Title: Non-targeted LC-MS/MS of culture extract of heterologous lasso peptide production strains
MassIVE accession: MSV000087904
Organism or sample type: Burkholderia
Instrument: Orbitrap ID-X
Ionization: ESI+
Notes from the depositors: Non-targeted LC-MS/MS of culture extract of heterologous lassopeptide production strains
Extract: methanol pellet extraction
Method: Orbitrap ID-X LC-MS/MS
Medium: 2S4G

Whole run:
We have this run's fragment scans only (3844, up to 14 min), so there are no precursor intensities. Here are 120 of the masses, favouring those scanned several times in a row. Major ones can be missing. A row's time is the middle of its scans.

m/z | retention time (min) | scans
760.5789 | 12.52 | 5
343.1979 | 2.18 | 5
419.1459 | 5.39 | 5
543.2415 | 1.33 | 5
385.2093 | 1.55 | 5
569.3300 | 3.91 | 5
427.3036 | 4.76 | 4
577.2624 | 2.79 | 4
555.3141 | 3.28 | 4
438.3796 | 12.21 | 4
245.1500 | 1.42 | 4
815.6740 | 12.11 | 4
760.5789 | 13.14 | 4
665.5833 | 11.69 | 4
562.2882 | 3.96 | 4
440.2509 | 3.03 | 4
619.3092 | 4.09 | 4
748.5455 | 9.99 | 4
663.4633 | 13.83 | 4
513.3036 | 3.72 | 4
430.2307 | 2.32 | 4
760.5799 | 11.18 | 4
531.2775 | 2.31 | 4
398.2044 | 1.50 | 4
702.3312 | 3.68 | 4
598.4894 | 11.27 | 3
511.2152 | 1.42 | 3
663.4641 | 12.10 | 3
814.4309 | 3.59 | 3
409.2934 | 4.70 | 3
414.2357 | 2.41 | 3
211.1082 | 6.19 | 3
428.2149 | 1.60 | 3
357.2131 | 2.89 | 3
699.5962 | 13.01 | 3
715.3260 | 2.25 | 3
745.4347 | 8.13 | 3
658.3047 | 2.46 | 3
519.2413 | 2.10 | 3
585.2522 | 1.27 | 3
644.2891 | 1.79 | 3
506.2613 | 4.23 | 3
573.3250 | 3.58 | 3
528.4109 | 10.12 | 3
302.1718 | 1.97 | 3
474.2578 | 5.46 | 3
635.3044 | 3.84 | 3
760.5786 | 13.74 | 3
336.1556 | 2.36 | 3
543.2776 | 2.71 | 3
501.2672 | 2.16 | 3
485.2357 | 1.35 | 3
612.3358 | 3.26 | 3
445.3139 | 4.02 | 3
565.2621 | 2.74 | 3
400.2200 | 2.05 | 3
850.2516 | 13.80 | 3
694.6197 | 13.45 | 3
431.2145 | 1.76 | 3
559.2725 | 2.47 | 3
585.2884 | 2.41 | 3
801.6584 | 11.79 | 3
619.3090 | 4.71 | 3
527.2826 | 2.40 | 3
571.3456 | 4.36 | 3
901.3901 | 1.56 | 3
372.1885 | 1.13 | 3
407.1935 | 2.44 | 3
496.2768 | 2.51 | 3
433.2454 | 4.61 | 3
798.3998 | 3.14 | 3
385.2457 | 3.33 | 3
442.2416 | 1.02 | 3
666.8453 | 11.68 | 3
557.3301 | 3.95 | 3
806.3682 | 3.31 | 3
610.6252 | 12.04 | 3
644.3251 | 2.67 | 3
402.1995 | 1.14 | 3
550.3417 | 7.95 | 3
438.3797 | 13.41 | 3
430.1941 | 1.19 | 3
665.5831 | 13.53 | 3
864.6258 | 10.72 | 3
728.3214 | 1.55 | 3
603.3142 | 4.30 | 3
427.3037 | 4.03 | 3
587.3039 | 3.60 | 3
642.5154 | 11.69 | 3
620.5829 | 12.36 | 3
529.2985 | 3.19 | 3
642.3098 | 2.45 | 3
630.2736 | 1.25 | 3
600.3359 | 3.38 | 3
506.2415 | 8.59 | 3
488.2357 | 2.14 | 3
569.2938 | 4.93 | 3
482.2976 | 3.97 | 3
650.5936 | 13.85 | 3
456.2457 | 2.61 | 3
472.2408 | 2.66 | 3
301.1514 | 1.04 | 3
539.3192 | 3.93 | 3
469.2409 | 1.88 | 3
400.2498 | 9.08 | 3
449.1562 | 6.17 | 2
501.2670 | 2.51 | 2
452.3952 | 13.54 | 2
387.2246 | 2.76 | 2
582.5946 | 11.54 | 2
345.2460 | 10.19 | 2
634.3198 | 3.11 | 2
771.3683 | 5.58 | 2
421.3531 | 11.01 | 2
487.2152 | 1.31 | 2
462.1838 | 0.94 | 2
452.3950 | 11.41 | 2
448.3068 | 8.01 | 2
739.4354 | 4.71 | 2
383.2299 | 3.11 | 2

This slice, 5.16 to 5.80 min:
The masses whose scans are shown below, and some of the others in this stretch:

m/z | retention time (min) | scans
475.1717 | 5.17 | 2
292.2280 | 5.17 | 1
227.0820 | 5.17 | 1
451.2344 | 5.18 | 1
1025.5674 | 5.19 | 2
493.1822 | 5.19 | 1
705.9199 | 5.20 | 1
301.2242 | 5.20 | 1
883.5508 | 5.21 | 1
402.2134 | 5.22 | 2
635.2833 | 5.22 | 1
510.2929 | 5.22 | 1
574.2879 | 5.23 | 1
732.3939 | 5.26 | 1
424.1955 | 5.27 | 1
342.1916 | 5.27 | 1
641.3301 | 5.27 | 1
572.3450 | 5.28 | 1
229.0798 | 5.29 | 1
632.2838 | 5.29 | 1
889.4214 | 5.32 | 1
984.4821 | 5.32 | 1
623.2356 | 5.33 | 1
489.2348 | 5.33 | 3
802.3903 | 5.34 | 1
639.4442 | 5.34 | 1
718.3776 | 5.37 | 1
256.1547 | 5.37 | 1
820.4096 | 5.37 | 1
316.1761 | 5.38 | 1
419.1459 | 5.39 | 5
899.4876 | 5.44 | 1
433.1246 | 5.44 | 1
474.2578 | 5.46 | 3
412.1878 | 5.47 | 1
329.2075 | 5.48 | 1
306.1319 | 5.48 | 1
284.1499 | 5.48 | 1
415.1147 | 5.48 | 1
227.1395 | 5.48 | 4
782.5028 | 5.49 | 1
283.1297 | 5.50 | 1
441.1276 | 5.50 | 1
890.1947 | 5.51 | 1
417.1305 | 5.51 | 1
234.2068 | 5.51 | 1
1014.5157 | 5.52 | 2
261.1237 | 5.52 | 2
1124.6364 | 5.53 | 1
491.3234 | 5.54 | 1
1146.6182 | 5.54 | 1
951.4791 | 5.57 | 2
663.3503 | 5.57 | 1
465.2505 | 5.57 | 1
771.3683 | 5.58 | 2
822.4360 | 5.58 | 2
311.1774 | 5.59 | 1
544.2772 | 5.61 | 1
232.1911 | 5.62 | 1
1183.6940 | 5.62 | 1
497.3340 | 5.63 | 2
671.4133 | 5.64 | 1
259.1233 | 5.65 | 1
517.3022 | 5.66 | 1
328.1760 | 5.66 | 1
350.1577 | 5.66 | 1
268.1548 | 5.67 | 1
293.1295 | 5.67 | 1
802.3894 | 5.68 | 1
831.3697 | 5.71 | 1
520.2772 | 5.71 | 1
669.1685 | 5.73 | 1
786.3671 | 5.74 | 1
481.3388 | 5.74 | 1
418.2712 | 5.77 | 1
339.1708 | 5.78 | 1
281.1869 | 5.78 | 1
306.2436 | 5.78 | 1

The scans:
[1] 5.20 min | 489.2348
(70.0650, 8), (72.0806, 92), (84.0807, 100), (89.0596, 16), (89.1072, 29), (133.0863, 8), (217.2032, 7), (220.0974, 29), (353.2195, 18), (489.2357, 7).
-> [M+H]+ of C24H32N4O7, probably Cepaciachelin, NCCCCNC(=O)C(CCCCNC(=O)c1cccc(O)c1O)NC(=O)c1cccc(O)c1O. (p = 0.72). Likely class: Benzene and substituted derivatives.
Possible structures for C24H32N4O7 [M+H]+ (probability): Cepaciachelin, NCCCCNC(=O)C(CCCCNC(=O)c1cccc(O)c1O)NC(=O)c1cccc(O)c1O, p=0.72 | other, p=0.28
Peak formulas, by exact mass: m/z 70.0650 C4H8N+ | m/z 72.0806 C4H10N+ from *CCCCN | m/z 84.0807 C5H10N+ | m/z 89.1072 C4H13N2+ from *NCCCCN | m/z 217.2032 C10H25N4O+ | m/z 220.0974 C12H14NO3+ | m/z 489.2357 C24H33N4O7+ precursor

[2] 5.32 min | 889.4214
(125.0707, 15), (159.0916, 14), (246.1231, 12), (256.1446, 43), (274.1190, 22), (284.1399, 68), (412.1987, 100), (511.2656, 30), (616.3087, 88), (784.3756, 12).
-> Low-mass fragments fit 159.0916 C10H11N2+, 125.0707 C6H9N2O+. Formula: undetermined. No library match.

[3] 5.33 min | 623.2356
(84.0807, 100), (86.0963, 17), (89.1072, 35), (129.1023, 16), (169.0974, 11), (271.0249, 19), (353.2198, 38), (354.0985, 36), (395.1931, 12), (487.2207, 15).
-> Low-mass fragments fit 169.0974 C8H13N2O2+, 129.1023 C6H13N2O+, 89.1072 C4H13N2+, 86.0963 C5H12N+, 84.0807 C5H10N+. Often a marker: 86.0963 (leucine or isoleucine immonium), 84.0807 (lysine or pipecolate immonium); isomers are possible. Formula: undetermined. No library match.

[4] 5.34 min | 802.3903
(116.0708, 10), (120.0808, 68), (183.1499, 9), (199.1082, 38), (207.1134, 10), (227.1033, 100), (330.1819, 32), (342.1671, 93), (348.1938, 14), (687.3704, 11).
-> Likely formula C40H51N9O9 ([M+H]+, ion C40H52N9O9+). (p = 0.85). Likely class: Polypeptides. A better scan would help confirm this.
Possible structures for C40H51N9O9 [M+H]+ (probability): CC(C)C(NC(=O)C(CCC(N)=O)NC(=O)C(Cc1c[nH]c2ccccc12)NC(=O)C1CCCN1C(=O)C(N)Cc1c[nH]c2ccccc12)C(=O)NC(CO)C(=O)O (in silico), p=0.14 | other, p=0.86
Peak formulas, by exact mass: m/z 116.0708 C5H10NO2+ | m/z 120.0808 C8H10N+ | m/z 183.1499 C10H19N2O+ | m/z 199.1082 C9H15N2O3+ | m/z 207.1134 C11H15N2O2+ | m/z 330.1819 C18H24N3O3+

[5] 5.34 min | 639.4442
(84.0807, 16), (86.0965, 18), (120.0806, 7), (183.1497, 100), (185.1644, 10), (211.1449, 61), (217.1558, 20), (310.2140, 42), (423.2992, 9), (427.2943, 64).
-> Low-mass fragments fit 120.0806 C8H10N+, 86.0965 C5H12N+, 84.0807 C5H10N+. Often a marker: 86.0965 (leucine or isoleucine immonium), 84.0807 (lysine or pipecolate immonium); isomers are possible. Formula: undetermined. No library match.

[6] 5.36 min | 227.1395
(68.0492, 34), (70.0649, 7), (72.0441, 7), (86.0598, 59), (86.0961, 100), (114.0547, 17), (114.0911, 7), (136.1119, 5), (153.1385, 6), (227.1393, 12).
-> [M+H]+ of C11H18N2O3. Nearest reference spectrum cyclo(L-Leu-L-4-Hyp), CC(C)CC1NC(=O)C2CC(O)CN2C1=O; the fit is partial, so an isomer is as likely.
Peak formulas, by exact mass: m/z 68.0492 C4H6N+ | m/z 70.0649 C4H8N+ | m/z 72.0441 C3H6NO+ | m/z 86.0598 C4H8NO+ | m/z 86.0961 C5H12N+ | m/z 114.0547 C5H8NO2+ | m/z 114.0911 C6H12NO+ | m/z 136.1119 C9H14N+ (C2H5NO3 lost) | m/z 153.1385 C9H17N2+ (C2H2O3 lost) | m/z 227.1393 C11H19N2O3+ precursor

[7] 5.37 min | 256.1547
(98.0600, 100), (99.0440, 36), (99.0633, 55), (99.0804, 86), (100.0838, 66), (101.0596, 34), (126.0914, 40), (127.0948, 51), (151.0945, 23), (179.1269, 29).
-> Likely formula C13H21NO4 ([M+H]+, ion C13H22NO4+). (p = 0.73).
Peak formulas, by exact mass: m/z 98.0600 C5H8NO+ | m/z 99.0440 C5H7O2+ | m/z 99.0804 C6H11O+ | m/z 101.0596 C5H9O2+ | m/z 126.0914 C7H12NO+ | m/z 179.1269 C8H19O4+ (C5H3N lost)

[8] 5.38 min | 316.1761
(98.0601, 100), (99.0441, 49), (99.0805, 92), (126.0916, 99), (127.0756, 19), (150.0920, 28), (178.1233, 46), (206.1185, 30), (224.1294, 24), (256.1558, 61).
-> Likely formula C15H25NO6 ([M+H]+, ion C15H26NO6+). (p = 0.75).
Peak formulas, by exact mass: m/z 98.0601 C5H8NO+ | m/z 99.0441 C5H7O2+ | m/z 99.0805 C6H11O+ | m/z 126.0916 C7H12NO+ | m/z 127.0756 C7H11O2+ | m/z 150.0920 C9H12NO+ | m/z 178.1233 C11H16NO+ | m/z 206.1185 C12H16NO2+

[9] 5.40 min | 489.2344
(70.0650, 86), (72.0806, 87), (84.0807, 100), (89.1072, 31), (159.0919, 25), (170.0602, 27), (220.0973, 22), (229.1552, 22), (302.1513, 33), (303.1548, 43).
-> Tentatively Cepaciachelin, NCCCCNC(=O)C(CCCCNC(=O)c1cccc(O)c1O)NC(=O)c1cccc(O)c1O (C24H32N4O7, [M+H]+). A better scan would help confirm this. (p = 0.66).
Possible structures for C24H32N4O7 [M+H]+ (probability): Cepaciachelin, NCCCCNC(=O)C(CCCCNC(=O)c1cccc(O)c1O)NC(=O)c1cccc(O)c1O, p=0.66 | other, p=0.34
Peak formulas, by exact mass: m/z 70.0650 C4H8N+ | m/z 72.0806 C4H10N+ | m/z 84.0807 C5H10N+ | m/z 89.1072 C4H13N2+ | m/z 159.0919 C10H11N2+ | m/z 170.0602 C11H8NO+ | m/z 220.0973 C12H14NO3+ | m/z 229.1552 C11H21N2O3+ | m/z 302.1513 C18H22O4+• | m/z 303.1548 C13H23N2O6+

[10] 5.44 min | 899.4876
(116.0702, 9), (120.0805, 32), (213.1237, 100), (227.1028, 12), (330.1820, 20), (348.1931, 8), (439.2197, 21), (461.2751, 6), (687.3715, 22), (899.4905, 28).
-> Low-mass fragments fit 120.0805 C8H10N+, 116.0702 C5H10NO2+. Often a marker: 120.0805 (phenylalanine immonium); isomers are possible. Formula: undetermined. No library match.

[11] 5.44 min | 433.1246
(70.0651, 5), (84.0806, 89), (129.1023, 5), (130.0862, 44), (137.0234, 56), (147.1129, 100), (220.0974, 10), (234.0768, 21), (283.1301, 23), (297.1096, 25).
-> Tentative formulas, best first: C20H21N2O9+, score 0.89. The first would be C20H20N2O9 as [M+H]+. Under C20H21N2O9+: fragments: 234.0768 C12H12NO4+, 220.0974 C12H14NO3+, 137.0234 C7H5O3+, 130.0862 C6H12NO2+, 129.1023 C6H13N2O+, 84.0806 C5H10N+, 70.0651 C4H8N+. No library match.

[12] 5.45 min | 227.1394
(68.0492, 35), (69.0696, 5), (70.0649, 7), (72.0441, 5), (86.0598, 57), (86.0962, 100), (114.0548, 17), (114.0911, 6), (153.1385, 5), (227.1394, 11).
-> Level 3: C11H18N2O3 | [M+H]+ | cyclo(L-Leu-L-4-Hyp) or isomer | CC(C)CC1NC(=O)C2CC(O)CN2C1=O.
Peak formulas, by exact mass: m/z 68.0492 C4H6N+ | m/z 86.0598 C4H8NO+ | m/z 86.0962 C5H12N+ | m/z 114.0548 C5H8NO2+ | m/z 114.0911 C6H12NO+ | m/z 153.1385 C9H17N2+ (C2H2O3 lost) | m/z 227.1394 C11H19N2O3+ precursor

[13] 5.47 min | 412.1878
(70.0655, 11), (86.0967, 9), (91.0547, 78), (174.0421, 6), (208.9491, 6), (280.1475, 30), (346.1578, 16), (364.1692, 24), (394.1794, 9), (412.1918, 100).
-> Low-mass fragments fit 91.0547 C7H7+, 86.0967 C5H12N+, 70.0655 C4H8N+. Often a marker: 91.0547 (benzyl or tropylium); isomers are possible. Formula: undetermined. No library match.

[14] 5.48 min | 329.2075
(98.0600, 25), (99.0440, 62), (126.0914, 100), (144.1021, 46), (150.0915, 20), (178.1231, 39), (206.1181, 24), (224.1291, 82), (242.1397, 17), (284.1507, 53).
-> Tentative composition C16H29N2O5+. (p = 0.51).
Peak formulas, by exact mass: m/z 98.0600 C5H8NO+ | m/z 99.0440 C5H7O2+ | m/z 126.0914 C7H12NO+ | m/z 144.1021 C7H14NO2+ | m/z 150.0915 C9H12NO+ | m/z 178.1231 C11H16NO+ | m/z 224.1291 C12H18NO3+ | m/z 242.1397 C12H20NO4+ (C4H9NO lost)

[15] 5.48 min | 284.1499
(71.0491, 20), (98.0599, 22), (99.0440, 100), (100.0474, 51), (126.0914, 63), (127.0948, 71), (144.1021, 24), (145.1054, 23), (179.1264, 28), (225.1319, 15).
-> Ion formula C14H22NO5+; adduct and structure open. A better scan would help confirm this. (p = 0.92).
Peak formulas, by exact mass: m/z 71.0491 C4H7O+ | m/z 98.0599 C5H8NO+ | m/z 99.0440 C5H7O2+ | m/z 126.0914 C7H12NO+ | m/z 144.1021 C7H14NO2+

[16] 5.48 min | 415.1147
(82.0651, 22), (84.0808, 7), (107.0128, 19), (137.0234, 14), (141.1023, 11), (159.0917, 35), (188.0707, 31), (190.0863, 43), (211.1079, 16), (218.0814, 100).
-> Tentative formulas, best first: C20H19N2O8+, score 0.60; C21H23N2O3S2+, score 0.36. The first would be C20H18N2O8 as [M+H]+. Under C20H19N2O8+: peaks explained: 218.0814 C12H12NO3+, 190.0863 C11H12NO2+, 188.0707 C11H10NO2+, 159.0917 C10H11N2+, 137.0234 C7H5O3+, 84.0808 C5H10N+, 82.0651 C5H8N+. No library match.

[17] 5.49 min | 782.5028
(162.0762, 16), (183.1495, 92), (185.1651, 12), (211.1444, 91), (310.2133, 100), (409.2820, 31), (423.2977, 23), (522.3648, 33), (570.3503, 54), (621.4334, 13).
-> Low-mass fragments fit 162.0762 C6H12NO4+. Formula: undetermined. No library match.

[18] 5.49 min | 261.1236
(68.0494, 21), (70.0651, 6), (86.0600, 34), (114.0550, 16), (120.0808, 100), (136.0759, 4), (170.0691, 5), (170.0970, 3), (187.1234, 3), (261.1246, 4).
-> Likely formula C14H16N2O3 ([M+H]+, ion C14H17N2O3+). (p = 0.92).
Peak formulas, by exact mass: m/z 68.0494 C4H6N+ | m/z 70.0651 C4H8N+ | m/z 86.0600 C4H8NO+ | m/z 114.0550 C5H8NO2+ | m/z 120.0808 C8H10N+ | m/z 261.1246 C14H17N2O3+ precursor

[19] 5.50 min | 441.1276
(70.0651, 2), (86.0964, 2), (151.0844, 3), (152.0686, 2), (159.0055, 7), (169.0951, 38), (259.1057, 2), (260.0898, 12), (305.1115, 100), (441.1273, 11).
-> Tentatively Azotochelin, O=C(NCCCCC(NC(=O)c1cccc(O)c1O)C(=O)O)c1cccc(O)c1O (C20H22N2O8, [M+Na]+). (p = 0.50).
Possible structures for C20H22N2O8 [M+Na]+ (probability): Azotochelin, O=C(NCCCCC(NC(=O)c1cccc(O)c1O)C(=O)O)c1cccc(O)c1O, p=0.50 | other, p=0.50
Peak formulas, by exact mass: m/z 159.0055 C7H4NaO3+ | m/z 169.0951 C6H14N2NaO2+ | m/z 260.0898 C12H15NNaO4+ | m/z 305.1115 C13H18N2NaO5+ | m/z 441.1273 C20H22N2NaO8+ precursor

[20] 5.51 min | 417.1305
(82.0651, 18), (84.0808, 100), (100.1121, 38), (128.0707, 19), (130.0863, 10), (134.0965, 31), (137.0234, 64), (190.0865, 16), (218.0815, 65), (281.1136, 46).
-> Low-mass fragments fit 134.0965 C9H12N+, 130.0863 C6H12NO2+, 128.0707 C6H10NO2+, 100.1121 C6H14N+, 84.0808 C5H10N+, 82.0651 C5H8N+. Often a marker: 84.0808 (lysine or pipecolate immonium); isomers are possible. Tentative formulas, best first: C21H25N2O3S2+, score 0.47; C20H21N2O8+, score 0.40. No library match.

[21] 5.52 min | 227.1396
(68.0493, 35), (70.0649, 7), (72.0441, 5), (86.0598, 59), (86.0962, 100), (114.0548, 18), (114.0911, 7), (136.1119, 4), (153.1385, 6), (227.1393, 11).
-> Formula C11H18N2O3, ion [M+H]+. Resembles cyclo(L-Leu-L-4-Hyp) (CC(C)CC1NC(=O)C2CC(O)CN2C1=O) but not peak for peak; possibly an isomer.
Peak formulas, by exact mass: m/z 68.0493 C4H6N+ | m/z 70.0649 C4H8N+ | m/z 72.0441 C3H6NO+ | m/z 86.0598 C4H8NO+ | m/z 86.0962 C5H12N+ | m/z 114.0548 C5H8NO2+ | m/z 114.0911 C6H12NO+ | m/z 136.1119 C9H14N+ (C2H5NO3 lost) | m/z 153.1385 C9H17N2+ (C2H2O3 lost) | m/z 227.1393 C11H19N2O3+ precursor

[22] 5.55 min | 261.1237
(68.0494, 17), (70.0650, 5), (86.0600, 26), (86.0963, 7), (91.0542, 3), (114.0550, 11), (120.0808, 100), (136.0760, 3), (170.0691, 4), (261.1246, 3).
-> Likely formula C14H16N2O3 ([M+H]+, ion C14H17N2O3+). (p = 0.92).
Peak formulas, by exact mass: m/z 68.0494 C4H6N+ | m/z 70.0650 C4H8N+ | m/z 86.0600 C4H8NO+ | m/z 86.0963 C5H12N+ | m/z 114.0550 C5H8NO2+ | m/z 120.0808 C8H10N+ | m/z 261.1246 C14H17N2O3+ precursor

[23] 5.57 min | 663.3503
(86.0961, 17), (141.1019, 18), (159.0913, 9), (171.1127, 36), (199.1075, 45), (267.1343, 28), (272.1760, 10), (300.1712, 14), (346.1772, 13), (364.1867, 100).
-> Tentative composition C35H47N6O7+. (p = 0.51).
Peak formulas, by exact mass: m/z 86.0961 C5H12N+ | m/z 141.1019 C7H13N2O+ | m/z 159.0913 C10H11N2+ | m/z 171.1127 C8H15N2O2+ | m/z 199.1075 C9H15N2O3+ | m/z 272.1760 C16H22N3O+ | m/z 300.1712 C17H22N3O2+ | m/z 346.1772 C18H24N3O4+ | m/z 364.1867 C18H26N3O5+

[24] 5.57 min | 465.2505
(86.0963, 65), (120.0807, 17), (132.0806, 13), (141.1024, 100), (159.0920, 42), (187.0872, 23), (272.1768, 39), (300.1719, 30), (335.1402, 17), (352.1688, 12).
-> [M+H]+ of C26H32N4O4; a weak lead is CCC(C)C(N)C(=O)NC(Cc1c[nH]c2ccccc12)C(=O)NC(Cc1ccccc1)C(=O)O or something close to it. (p = 0.53).
Peak formulas, by exact mass: m/z 86.0963 C5H12N+ | m/z 120.0807 C8H10N+ | m/z 132.0806 C9H10N+ | m/z 141.1024 C7H13N2O+ | m/z 159.0920 C10H11N2+ | m/z 187.0872 C11H11N2O+ | m/z 335.1402 C20H19N2O3+ | m/z 352.1688 C25H22NO+

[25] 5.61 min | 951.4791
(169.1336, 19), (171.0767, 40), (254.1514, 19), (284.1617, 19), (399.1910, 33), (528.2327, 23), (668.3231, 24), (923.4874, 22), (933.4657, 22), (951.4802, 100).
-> Precursor loses H2O to 933.4657. Low-mass fragments fit 171.0767 C7H11N2O3+, 169.1336 C9H17N2O+. Formula: undetermined. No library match.

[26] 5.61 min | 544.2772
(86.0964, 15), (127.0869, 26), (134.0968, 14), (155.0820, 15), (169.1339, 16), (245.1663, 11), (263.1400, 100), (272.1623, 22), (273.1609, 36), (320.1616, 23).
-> Likely formula C27H37N5O7 ([M+H]+, ion C27H38N5O7+). (p = 0.77).
Peak formulas, by exact mass: m/z 86.0964 C5H12N+ | m/z 127.0869 C6H11N2O+ | m/z 134.0968 C9H12N+ | m/z 155.0820 C7H11N2O2+ | m/z 169.1339 C9H17N2O+ | m/z 263.1400 C14H19N2O3+ | m/z 273.1609 C16H21N2O2+

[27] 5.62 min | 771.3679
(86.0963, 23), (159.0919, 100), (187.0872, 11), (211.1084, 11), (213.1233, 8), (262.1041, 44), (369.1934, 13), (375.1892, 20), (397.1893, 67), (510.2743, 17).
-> Likely formula C36H50N8O11 ([M+H]+, ion C36H51N8O11+). (p = 0.99). Likely class: Polypeptides.
Peak formulas, by exact mass: m/z 86.0963 C5H12N+ | m/z 159.0919 C10H11N2+ | m/z 187.0872 C11H11N2O+ | m/z 211.1084 C10H15N2O3+ | m/z 213.1233 C10H17N2O3+ | m/z 375.1892 C16H23N8O3+ | m/z 397.1893 C22H21N8+ | m/z 510.2743 C32H36N3O3+

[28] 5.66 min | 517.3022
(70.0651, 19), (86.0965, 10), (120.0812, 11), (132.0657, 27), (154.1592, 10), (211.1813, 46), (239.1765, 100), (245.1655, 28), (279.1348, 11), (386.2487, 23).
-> Low-mass fragments fit 154.1592 C10H20N+, 132.0657 C5H10NO3+, 120.0812 C8H10N+, 86.0965 C5H12N+, 70.0651 C4H8N+. Often a marker: 70.0651 (proline immonium); isomers are possible. Formula: undetermined. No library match.

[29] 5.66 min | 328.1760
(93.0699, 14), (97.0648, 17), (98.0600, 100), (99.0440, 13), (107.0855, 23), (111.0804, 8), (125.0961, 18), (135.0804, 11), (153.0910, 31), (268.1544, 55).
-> Likely formula C16H25NO6 ([M+H]+, ion C16H26NO6+). (p = 0.82).
Possible structures for C16H25NO6 [M+H]+ (probability): CC(=O)OC(C)C=CC(=O)NC1CC(C)C(CC(=O)O)OC1C (in silico), p=0.13 | other, p=0.87
Peak formulas, by exact mass: m/z 93.0699 C7H9+ | m/z 97.0648 C6H9O+ | m/z 98.0600 C5H8NO+ | m/z 99.0440 C5H7O2+ | m/z 107.0855 C8H11+ | m/z 111.0804 C7H11O+ | m/z 125.0961 C8H13O+ | m/z 135.0804 C9H11O+ | m/z 153.0910 C9H13O2+ | m/z 268.1544 C14H22NO4+ (C2H4O2 lost)

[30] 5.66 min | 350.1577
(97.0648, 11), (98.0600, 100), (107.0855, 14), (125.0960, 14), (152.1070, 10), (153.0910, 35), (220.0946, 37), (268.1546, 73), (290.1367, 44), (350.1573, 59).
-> Elutes with scan 29, and together they fit one molecule, C16H25NO6, as [M+H]+ there and [M+Na]+ here. That would make the ion C16H25NNaO6+.
Possible structures for C16H25NO6 [M+Na]+ (probability): CC(=O)OC(C)C=CC(=O)NC1CC(C)C(CC(=O)O)OC1C (in silico), p=0.08 | CC(=O)OCC=C(C)C(=O)NC1OC(CC(=O)O)C(C)CC1C (in silico), p=0.03 | other, p=0.89
Peak formulas, by exact mass: m/z 97.0648 C6H9O+ | m/z 98.0600 C5H8NO+ | m/z 107.0855 C8H11+ | m/z 125.0960 C8H13O+ | m/z 152.1070 C9H14NO+ | m/z 153.0910 C9H13O2+ | m/z 220.0946 C10H15NNaO3+ | m/z 268.1546 C14H22NO4+ (C2H3NaO2 lost) | m/z 290.1367 C14H21NNaO4+ (C2H4O2 lost) | m/z 350.1573 C16H25NNaO6+ precursor

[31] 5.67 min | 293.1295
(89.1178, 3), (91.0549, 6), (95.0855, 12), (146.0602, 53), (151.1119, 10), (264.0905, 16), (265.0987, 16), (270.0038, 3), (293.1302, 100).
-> Precursor loses C2H4 to 265.0987. Low-mass fragments fit 151.1119 C10H15O+, 95.0855 C7H11+. Formula: undetermined. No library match.

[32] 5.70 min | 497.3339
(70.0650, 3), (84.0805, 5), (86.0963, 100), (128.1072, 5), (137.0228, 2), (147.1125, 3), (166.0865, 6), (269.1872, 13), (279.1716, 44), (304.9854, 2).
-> Low-mass fragments fit 86.0963 C5H12N+. Often a marker: 86.0963 (leucine or isoleucine immonium); isomers are possible. Tentative formulas, best first: C23H50N2O7P+, score 0.11. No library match.

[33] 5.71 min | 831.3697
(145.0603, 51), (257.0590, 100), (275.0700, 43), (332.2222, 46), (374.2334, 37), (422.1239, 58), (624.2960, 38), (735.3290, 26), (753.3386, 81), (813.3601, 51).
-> Precursor loses H2O to 813.3601. Low-mass fragments fit 145.0603 C5H9N2O3+. Formula: undetermined. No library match.

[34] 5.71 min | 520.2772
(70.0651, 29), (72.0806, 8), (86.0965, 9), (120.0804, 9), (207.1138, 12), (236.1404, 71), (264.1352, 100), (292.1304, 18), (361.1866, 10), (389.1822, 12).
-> Tentative composition C25H38N5O7+. (p = 0.61).
Peak formulas, by exact mass: m/z 70.0651 C4H8N+ | m/z 72.0806 C4H10N+ | m/z 86.0965 C5H12N+ | m/z 120.0804 C8H10N+ | m/z 207.1138 C11H15N2O2+ | m/z 264.1352 C13H18N3O3+ | m/z 361.1866 C18H25N4O4+ | m/z 389.1822 C19H25N4O5+

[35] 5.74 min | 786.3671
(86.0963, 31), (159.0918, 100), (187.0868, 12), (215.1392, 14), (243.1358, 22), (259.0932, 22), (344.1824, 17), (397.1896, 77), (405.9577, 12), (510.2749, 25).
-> Low-mass fragments fit 159.0918 C10H11N2+, 86.0963 C5H12N+. Often a marker: 159.0918 (tryptophan immonium), 86.0963 (leucine or isoleucine immonium); isomers are possible. Formula: undetermined. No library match.

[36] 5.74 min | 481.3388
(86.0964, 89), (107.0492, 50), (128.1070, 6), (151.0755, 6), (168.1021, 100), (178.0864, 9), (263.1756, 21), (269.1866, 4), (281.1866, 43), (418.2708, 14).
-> Likely formula C25H41N3O5 ([M+NH4]+, ion C25H45N4O5+). (p = 0.76).
Peak formulas, by exact mass: m/z 86.0964 C5H12N+ | m/z 107.0492 C7H7O+ | m/z 128.1070 C7H14NO+ | m/z 151.0755 C9H11O2+ | m/z 168.1021 C9H14NO2+ | m/z 178.0864 C10H12NO2+ | m/z 263.1756 C15H23N2O2+ | m/z 269.1866 C14H25N2O3+ | m/z 281.1866 C15H25N2O3+ | m/z 418.2708 C23H36N3O4+

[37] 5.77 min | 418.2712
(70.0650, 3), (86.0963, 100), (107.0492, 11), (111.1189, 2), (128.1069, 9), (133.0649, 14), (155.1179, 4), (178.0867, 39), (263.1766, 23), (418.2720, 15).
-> Tentative composition C23H36N3O4+. Another ion of the same compound would help confirm this. (p = 0.85).
Peak formulas, by exact mass: m/z 86.0963 C5H12N+ | m/z 107.0492 C7H7O+ | m/z 128.1069 C7H14NO+ | m/z 133.0649 C9H9O+ | m/z 155.1179 C8H15N2O+ | m/z 178.0867 C10H12NO2+ | m/z 418.2720 C23H36N3O4+ precursor

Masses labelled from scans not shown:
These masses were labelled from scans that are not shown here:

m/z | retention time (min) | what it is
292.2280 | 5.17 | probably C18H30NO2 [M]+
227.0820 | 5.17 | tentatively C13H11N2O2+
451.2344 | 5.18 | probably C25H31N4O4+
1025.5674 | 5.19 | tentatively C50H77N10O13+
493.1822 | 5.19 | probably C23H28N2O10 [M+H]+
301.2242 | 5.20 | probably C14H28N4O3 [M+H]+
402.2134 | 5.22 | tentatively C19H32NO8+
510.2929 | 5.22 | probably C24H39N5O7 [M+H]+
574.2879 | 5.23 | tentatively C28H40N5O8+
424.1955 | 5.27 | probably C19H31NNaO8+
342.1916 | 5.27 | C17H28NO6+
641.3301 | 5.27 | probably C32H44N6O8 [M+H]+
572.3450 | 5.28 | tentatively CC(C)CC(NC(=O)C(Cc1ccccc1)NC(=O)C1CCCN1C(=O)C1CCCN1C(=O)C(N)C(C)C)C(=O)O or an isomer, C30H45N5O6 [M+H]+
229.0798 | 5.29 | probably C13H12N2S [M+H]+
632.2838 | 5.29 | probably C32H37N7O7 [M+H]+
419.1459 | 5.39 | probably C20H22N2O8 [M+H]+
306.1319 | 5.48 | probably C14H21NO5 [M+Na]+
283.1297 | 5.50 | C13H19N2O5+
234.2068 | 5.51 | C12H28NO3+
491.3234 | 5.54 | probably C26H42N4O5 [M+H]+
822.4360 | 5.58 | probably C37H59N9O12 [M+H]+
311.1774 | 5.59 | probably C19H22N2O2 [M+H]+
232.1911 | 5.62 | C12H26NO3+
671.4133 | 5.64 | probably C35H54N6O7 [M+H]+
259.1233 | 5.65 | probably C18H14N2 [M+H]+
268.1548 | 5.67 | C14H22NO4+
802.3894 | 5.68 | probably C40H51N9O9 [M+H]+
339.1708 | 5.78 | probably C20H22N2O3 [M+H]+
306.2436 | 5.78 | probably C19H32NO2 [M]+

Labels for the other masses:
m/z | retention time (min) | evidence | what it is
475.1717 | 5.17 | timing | probably [M+H-H2O]+ of the molecule that gives 493.1822 (C23H28N2O10)
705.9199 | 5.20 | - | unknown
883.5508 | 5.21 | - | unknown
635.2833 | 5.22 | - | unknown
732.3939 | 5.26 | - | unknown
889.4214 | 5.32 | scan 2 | unknown
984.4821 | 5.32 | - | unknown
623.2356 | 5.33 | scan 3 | unknown
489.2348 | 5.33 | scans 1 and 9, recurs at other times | likely Cepaciachelin, C24H32N4O7 [M+H]+ (perhaps background, or a peak's tail)
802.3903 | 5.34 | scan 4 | probably C40H51N9O9 [M+H]+
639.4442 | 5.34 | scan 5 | unknown
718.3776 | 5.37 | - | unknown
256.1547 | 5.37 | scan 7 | probably C13H21NO4 [M+H]+
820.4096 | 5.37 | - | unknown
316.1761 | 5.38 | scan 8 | probably C15H25NO6 [M+H]+
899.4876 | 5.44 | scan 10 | unknown
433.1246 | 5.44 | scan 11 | unknown
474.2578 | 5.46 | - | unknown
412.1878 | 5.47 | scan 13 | unknown
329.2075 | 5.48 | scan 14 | tentatively C16H29N2O5+
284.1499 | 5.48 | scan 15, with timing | probably [M+H]+ of the molecule that gives 306.1319 (C14H21NO5)
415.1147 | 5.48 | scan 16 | unknown
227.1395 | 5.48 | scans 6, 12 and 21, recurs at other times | tentatively cyclo(L-Leu-L-4-Hyp) or an isomer, C11H18N2O3 [M+H]+ (perhaps background, or a peak's tail)
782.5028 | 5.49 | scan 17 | unknown
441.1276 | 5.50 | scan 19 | tentatively Azotochelin, C20H22N2O8 [M+Na]+
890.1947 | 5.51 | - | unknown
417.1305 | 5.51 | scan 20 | unknown
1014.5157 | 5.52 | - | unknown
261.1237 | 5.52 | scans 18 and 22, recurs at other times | probably C14H16N2O3 [M+H]+ (perhaps background, or a peak's tail)
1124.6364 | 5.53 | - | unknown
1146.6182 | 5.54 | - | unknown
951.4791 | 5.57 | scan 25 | unknown
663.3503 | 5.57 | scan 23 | tentatively C35H47N6O7+
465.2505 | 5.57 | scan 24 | tentatively CCC(C)C(N)C(=O)NC(Cc1c[nH]c2ccccc12)C(=O)NC(Cc1ccccc1)C(=O)O or an isomer, C26H32N4O4 [M+H]+
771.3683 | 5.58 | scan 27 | probably C36H50N8O11 [M+H]+
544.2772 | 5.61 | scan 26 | probably C27H37N5O7 [M+H]+
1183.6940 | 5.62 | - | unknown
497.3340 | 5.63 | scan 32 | unknown
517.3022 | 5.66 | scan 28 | unknown
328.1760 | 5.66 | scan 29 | probably C16H25NO6 [M+H]+
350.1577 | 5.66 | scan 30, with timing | probably [M+Na]+ of the molecule that gives 328.1760 (C16H25NO6)
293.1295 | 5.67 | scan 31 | unknown
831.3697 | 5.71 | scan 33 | unknown
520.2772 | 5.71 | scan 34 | tentatively C25H38N5O7+
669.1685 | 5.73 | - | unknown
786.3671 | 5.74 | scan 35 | unknown
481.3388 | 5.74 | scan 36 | probably C25H41N3O5 [M+NH4]+
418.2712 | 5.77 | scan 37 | tentatively C23H36N3O4+
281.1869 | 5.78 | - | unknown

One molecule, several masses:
- At 5.19 min, 2 masses probably come from one molecule, C23H28N2O10: 493.1822 [M+H]+ and 475.1717 [M+H-H2O]+.
- At 5.48 min, 2 masses probably come from one molecule, C14H21NO5: 306.1319 [M+Na]+ and 284.1499 [M+H]+.
- At 5.66 min, 2 masses probably come from one molecule, C16H25NO6: 328.1760 [M+H]+ and 350.1577 [M+Na]+.